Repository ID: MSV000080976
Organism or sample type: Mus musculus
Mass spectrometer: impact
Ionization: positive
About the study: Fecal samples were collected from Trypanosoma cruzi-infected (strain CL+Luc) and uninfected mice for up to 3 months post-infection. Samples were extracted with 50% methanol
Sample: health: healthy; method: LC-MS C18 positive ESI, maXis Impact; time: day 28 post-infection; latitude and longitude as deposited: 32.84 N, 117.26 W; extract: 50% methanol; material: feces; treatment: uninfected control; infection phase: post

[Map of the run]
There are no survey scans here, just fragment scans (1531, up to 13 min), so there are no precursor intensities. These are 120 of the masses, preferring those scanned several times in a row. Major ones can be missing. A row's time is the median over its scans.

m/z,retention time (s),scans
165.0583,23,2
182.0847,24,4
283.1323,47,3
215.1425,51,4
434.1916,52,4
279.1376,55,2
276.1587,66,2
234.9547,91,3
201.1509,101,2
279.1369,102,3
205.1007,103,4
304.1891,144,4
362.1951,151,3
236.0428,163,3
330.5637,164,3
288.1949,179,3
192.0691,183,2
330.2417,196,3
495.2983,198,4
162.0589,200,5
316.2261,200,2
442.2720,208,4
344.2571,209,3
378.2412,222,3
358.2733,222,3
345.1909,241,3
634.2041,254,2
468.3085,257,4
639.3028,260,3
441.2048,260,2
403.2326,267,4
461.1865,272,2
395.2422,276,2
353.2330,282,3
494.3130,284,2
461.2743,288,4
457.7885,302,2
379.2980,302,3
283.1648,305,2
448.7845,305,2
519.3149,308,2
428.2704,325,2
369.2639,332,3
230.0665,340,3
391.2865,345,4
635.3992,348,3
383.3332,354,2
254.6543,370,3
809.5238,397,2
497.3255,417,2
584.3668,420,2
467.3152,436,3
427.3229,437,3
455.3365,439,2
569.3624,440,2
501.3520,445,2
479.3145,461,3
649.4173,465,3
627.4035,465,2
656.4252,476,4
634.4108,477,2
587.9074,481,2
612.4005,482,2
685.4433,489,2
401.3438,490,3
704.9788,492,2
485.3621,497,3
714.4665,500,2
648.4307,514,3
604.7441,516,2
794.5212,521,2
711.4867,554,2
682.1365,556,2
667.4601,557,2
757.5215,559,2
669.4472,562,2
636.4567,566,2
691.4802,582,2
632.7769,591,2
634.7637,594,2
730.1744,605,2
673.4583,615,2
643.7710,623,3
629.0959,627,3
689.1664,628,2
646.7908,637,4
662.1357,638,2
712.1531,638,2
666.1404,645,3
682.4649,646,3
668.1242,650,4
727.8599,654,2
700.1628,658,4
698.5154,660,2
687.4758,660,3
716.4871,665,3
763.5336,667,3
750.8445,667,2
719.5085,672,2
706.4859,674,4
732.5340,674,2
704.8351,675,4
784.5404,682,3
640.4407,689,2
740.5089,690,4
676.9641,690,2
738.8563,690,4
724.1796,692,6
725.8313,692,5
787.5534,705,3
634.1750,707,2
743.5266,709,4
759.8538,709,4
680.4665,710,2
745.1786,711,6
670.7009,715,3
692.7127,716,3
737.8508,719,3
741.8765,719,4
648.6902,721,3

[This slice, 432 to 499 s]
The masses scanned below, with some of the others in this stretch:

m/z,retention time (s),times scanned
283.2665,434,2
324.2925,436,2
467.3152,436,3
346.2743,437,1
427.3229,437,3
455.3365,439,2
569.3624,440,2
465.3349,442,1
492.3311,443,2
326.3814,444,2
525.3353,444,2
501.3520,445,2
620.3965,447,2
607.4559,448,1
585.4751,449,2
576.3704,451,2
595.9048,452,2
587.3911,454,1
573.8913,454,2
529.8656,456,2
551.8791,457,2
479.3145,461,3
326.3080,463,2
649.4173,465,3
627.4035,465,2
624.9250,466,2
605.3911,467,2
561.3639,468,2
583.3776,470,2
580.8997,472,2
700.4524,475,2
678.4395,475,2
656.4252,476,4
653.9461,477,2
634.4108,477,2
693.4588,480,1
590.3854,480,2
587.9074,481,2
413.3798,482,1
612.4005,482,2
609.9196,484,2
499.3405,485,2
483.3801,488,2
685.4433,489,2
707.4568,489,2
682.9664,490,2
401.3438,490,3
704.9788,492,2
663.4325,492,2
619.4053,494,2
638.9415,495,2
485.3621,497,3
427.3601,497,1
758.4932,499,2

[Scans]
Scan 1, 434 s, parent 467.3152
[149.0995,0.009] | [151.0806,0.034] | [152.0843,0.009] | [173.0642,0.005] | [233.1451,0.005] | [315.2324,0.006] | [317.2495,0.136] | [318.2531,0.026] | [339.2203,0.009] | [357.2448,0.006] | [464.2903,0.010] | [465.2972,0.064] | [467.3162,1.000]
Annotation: Tentative composition C28H44NaO4+. This scan alone may not settle the call. (p = 0.79)

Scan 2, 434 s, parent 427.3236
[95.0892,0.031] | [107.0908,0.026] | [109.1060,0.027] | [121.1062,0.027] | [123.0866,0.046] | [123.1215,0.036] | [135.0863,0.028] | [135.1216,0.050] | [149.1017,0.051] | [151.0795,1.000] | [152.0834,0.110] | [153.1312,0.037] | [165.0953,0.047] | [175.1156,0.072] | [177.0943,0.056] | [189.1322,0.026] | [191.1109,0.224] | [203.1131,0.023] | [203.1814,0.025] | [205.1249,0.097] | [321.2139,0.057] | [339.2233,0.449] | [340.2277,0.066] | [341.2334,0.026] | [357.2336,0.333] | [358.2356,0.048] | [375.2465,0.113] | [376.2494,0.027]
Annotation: C28H43O3+; most likely C28H42O3 as [M+H]+. No structure assigned. Some main peaks are unassigned, so the spectrum may be mixed.

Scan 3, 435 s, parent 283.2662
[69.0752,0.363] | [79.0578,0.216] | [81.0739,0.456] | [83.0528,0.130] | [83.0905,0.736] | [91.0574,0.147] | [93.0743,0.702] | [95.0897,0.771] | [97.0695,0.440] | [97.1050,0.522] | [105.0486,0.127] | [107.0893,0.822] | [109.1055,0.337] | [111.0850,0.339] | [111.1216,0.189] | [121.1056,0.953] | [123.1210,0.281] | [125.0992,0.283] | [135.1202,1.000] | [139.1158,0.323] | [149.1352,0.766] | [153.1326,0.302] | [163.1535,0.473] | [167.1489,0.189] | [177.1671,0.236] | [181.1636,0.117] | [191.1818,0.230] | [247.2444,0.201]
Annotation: Tentative composition C18H35O2+. This scan alone may not settle the call. Some main peaks are unassigned, so the spectrum may be mixed.

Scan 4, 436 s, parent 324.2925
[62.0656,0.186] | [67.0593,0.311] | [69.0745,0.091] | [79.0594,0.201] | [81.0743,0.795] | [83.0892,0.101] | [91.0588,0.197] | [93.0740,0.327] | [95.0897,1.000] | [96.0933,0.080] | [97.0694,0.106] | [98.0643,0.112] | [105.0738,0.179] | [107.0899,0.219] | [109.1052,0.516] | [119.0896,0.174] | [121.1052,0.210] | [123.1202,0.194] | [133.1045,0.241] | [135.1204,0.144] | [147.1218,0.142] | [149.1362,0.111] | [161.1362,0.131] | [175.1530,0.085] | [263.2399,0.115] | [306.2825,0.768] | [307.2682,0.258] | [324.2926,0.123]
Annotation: Ion formula C20H38NO2+; adduct and structure open. This scan alone may not settle the call. Some main peaks are unassigned, so the spectrum may be mixed.

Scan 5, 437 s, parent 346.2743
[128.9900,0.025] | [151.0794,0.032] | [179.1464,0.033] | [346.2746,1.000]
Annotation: Tentative composition C22H36NO2+. This scan alone may not settle the call.

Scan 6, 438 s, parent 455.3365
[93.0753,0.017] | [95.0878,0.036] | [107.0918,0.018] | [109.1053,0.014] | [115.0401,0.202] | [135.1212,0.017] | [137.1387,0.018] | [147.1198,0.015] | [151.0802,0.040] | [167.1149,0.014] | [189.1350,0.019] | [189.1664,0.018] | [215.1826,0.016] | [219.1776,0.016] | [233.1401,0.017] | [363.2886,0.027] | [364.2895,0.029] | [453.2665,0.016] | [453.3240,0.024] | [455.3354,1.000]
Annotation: C24H48NaO6+; most likely C24H48O6 as [M+Na]+. No structure assigned. This scan alone may not settle the call. (p = 0.82).
Fragment ions:
- 115.0401 C5H7O3+
- 189.1664 C14H21+
- 215.1826 C16H23+
- 219.1776 C15H23O+
- 233.1401 C11H21O5+
- 455.3354 precursor

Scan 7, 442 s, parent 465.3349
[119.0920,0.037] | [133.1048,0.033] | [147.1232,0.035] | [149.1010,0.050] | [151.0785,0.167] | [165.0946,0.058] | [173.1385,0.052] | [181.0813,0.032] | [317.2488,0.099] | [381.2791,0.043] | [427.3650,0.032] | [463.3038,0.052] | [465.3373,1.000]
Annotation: Tentative composition C29H46NaO3+. Another ion of the same compound would help confirm this.

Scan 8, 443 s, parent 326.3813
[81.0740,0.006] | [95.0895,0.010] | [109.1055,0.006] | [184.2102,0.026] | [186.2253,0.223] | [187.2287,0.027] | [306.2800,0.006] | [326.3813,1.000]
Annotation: Tentative composition C22H48N+. This scan alone may not settle the call.

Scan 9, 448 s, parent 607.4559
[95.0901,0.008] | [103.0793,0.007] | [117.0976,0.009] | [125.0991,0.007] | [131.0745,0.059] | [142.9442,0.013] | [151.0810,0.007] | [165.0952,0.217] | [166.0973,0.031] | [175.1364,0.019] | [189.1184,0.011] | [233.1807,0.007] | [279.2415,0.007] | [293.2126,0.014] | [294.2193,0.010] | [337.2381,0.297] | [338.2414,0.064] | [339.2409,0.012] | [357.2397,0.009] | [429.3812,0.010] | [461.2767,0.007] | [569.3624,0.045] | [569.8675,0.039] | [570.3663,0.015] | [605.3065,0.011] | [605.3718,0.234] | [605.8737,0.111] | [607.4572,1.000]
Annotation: Tentative composition C34H64NaO7+. This scan alone may not settle the call.

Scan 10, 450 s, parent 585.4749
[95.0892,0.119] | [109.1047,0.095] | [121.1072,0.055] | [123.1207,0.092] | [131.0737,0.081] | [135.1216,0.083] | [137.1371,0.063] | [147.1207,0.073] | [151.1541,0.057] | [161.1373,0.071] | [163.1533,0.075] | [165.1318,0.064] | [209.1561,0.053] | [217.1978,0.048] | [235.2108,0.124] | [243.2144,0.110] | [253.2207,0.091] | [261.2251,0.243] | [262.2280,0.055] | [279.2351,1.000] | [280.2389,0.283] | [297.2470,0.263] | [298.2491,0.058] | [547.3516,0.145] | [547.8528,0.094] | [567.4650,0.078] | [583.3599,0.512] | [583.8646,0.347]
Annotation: Tentative composition C34H65O7+.
Fragment ions:
- 209.1561 C13H21O2+
- 217.1978 C16H25+
- 243.2144 C18H27+
- 261.2251 C18H29O+
- 279.2351 C18H31O2+
- 297.2470 C18H33O3+
- 567.4650 C34H63O6+ (H2O lost)

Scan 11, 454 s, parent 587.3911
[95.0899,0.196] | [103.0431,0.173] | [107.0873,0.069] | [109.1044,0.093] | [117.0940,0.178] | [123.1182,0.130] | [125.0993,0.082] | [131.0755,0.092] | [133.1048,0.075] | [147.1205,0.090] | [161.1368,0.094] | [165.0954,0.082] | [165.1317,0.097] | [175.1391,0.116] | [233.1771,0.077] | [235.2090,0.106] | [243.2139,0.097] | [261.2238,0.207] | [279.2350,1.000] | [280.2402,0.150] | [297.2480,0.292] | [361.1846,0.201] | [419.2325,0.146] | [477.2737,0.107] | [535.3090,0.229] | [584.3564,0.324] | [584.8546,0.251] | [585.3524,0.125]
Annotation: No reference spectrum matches. No formula scored well.

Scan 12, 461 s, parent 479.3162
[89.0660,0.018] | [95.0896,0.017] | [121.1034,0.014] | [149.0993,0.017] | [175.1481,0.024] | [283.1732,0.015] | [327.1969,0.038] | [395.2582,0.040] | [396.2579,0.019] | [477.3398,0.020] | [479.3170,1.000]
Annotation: Tentative composition C29H44NaO4+. This scan alone may not settle the call. (p = 0.70).
Ranked candidates for C29H44O4 [M+Na]+:
- Callystatin A, CCC(C=CC1CC=CC(=O)O1)=CC(C)CC=CC(C)=CC(C)C(=O)C(C)C(O)C(C)CC: 0.26
- COc1cc(C)c(OC)c(CC=C(C)CCC=C(C)CCCC(C)C(=O)CC2OC2(C)C)c1: 0.04
- not listed: 0.70
Fragment ions:
- 121.1034 C9H13+
- 283.1732 C19H23O2+
- 479.3170 precursor

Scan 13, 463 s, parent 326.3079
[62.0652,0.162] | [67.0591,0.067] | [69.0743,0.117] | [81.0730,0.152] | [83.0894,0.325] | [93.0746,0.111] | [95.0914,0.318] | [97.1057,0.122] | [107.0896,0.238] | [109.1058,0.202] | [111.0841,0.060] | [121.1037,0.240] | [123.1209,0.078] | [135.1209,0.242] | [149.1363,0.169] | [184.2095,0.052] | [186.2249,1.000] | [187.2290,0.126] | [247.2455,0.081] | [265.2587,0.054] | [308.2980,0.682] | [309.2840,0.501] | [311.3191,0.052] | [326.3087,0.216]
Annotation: Tentative composition C20H40NO2+.

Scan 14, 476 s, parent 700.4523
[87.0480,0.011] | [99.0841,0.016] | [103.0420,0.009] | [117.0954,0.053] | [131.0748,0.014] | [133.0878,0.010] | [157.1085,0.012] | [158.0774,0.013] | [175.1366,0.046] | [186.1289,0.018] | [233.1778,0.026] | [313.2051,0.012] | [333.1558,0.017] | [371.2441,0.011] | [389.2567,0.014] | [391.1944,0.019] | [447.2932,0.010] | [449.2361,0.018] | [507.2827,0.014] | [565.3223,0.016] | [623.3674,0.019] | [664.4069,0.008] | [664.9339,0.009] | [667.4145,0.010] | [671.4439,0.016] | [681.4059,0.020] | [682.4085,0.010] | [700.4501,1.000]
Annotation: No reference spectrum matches. No formula scored well.

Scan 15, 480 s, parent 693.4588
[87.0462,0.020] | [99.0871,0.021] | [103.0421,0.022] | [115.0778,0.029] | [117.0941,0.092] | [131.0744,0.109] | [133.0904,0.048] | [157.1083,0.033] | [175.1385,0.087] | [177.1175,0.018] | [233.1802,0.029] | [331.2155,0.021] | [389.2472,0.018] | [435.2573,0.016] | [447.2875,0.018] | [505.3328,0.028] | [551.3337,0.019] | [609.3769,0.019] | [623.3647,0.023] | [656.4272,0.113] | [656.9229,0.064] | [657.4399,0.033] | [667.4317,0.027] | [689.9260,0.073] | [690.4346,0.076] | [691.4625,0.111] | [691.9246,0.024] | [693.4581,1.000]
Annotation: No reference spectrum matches. No formula scored well. Precursor loses 2 H2O to 657.4399.

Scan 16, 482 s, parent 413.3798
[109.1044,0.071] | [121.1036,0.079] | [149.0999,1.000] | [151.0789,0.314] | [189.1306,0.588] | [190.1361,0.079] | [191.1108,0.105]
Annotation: Tentative composition C29H49O+. This scan alone may not settle the call. Some main peaks are unassigned, so the spectrum may be mixed.

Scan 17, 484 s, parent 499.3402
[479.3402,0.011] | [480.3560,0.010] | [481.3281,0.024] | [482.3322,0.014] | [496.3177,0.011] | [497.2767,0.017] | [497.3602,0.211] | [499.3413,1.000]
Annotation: Tentative composition C29H48NaO5+. This scan alone may not settle the call.

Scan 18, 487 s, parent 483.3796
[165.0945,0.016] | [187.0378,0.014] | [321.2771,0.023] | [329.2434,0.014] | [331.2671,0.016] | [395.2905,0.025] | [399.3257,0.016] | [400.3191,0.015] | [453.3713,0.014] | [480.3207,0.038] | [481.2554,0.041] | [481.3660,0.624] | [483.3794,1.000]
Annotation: Tentative composition C30H52NaO3+. This scan alone may not settle the call.

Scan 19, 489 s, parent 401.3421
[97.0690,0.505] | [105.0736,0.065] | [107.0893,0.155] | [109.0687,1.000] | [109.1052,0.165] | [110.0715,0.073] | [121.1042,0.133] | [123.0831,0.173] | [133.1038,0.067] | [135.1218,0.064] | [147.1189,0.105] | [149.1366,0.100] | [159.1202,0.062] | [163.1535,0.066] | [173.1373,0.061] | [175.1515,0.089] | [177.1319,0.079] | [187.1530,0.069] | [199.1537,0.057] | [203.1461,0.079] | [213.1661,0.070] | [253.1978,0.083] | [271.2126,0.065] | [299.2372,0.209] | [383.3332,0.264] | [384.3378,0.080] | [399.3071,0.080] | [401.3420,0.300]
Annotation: C27H45O2+; most likely C27H44O2 as [M+H]+. No structure assigned. Some main peaks are unassigned, so the spectrum may be mixed.

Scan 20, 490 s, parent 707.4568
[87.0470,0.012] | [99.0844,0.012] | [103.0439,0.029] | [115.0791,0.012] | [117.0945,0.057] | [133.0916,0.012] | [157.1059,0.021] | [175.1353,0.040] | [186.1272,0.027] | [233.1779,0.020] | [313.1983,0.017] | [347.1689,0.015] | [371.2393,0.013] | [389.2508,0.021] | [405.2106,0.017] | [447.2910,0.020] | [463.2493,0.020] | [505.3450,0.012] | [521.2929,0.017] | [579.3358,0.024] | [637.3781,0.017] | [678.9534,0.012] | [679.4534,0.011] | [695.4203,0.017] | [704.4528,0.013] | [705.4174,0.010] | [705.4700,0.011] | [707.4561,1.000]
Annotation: Tentative composition C34H68NaO13+. This scan alone may not settle the call.

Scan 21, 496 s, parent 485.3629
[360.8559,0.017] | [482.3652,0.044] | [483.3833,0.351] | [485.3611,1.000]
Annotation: Ion formula C29H50NaO4+; adduct and structure open. Another ion of the same compound would help confirm this.

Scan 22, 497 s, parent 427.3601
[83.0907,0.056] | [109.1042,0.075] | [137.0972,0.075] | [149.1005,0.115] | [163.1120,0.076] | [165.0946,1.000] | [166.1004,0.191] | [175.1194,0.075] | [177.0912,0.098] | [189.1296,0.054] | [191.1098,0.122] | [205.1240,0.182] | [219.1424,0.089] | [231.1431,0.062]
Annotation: Ion formula C29H47O2+; adduct and structure open. This scan alone may not settle the call. Some main peaks are unassigned, so the spectrum may be mixed.

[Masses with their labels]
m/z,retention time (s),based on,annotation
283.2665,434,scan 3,tentatively C18H35O2+ (the spectrum may be mixed)
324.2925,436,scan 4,probably C20H38NO2+ (the spectrum may be mixed)
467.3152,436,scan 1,tentatively C28H44NaO4+
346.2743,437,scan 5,tentatively C22H36NO2+
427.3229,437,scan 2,probably C28H42O3 [M+H]+ (the spectrum may be mixed)
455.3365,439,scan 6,probably C24H48O6 [M+Na]+
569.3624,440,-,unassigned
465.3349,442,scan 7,tentatively C29H46NaO3+
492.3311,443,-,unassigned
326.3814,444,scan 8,tentatively C22H48N+
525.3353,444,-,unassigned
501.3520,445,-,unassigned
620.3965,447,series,"likely a PEG-type polymer or detergent, in a series with steps of C2H4O"
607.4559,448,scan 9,tentatively C34H64NaO7+
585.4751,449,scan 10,tentatively C34H65O7+
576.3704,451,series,"likely a PEG-type polymer or detergent, in a series with steps of C2H4O"
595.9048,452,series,"likely a PEG-type polymer or detergent, in a series with steps of C2H4O"
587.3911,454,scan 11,unassigned
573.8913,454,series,"likely a PEG-type polymer or detergent, in a series with steps of C2H4O"
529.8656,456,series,"likely a PEG-type polymer or detergent, in a series with steps of C2H4O"
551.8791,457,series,"likely a PEG-type polymer or detergent, in a series with steps of C2H4O"
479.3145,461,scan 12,tentatively C29H44NaO4+
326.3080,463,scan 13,tentatively C20H40NO2+
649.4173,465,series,"likely a PEG-type polymer or detergent, in a series with steps of C2H4O"
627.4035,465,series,"likely a PEG-type polymer or detergent, in a series with steps of C2H4O"
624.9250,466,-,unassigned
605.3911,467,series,"likely a PEG-type polymer or detergent, in a series with steps of C2H4O"
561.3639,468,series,"likely a PEG-type polymer or detergent, in a series with steps of C2H4O"
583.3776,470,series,"likely a PEG-type polymer or detergent, in a series with steps of C2H4O"
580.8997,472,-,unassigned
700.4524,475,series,"likely a PEG-type polymer or detergent, in a series with steps of C2H4O"
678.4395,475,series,"likely a PEG-type polymer or detergent, in a series with steps of C2H4O"
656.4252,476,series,"likely a PEG-type polymer or detergent, in a series with steps of C2H4O"
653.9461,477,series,"likely a PEG-type polymer or detergent, in a series with steps of C2H4O"
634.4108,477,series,"likely a PEG-type polymer or detergent, in a series with steps of C2H4O"
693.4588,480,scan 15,unassigned
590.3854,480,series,"likely a PEG-type polymer or detergent, in a series with steps of C2H4O"
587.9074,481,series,"likely a PEG-type polymer or detergent, in a series with steps of C2H4O"
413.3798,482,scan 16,tentatively C29H49O+ (the spectrum may be mixed)
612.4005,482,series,"likely a PEG-type polymer or detergent, in a series with steps of C2H4O"
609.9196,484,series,"likely a PEG-type polymer or detergent, in a series with steps of C2H4O"
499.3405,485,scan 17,tentatively C29H48NaO5+
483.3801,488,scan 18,tentatively C30H52NaO3+
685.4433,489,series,"likely a PEG-type polymer or detergent, in a series with steps of C2H4O"
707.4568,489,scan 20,"tentatively C34H68NaO13+, in a PEG-type series, so probably a contaminant"
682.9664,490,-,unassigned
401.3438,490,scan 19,probably C27H44O2 [M+H]+ (the spectrum may be mixed)
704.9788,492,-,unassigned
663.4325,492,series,"likely a PEG-type polymer or detergent, in a series with steps of C2H4O"
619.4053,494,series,"likely a PEG-type polymer or detergent, in a series with steps of C2H4O"
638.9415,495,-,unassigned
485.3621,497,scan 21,probably C29H50NaO4+
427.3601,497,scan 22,probably C29H47O2+ (the spectrum may be mixed)
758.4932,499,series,"likely a PEG-type polymer or detergent, in a series with steps of C2H4O"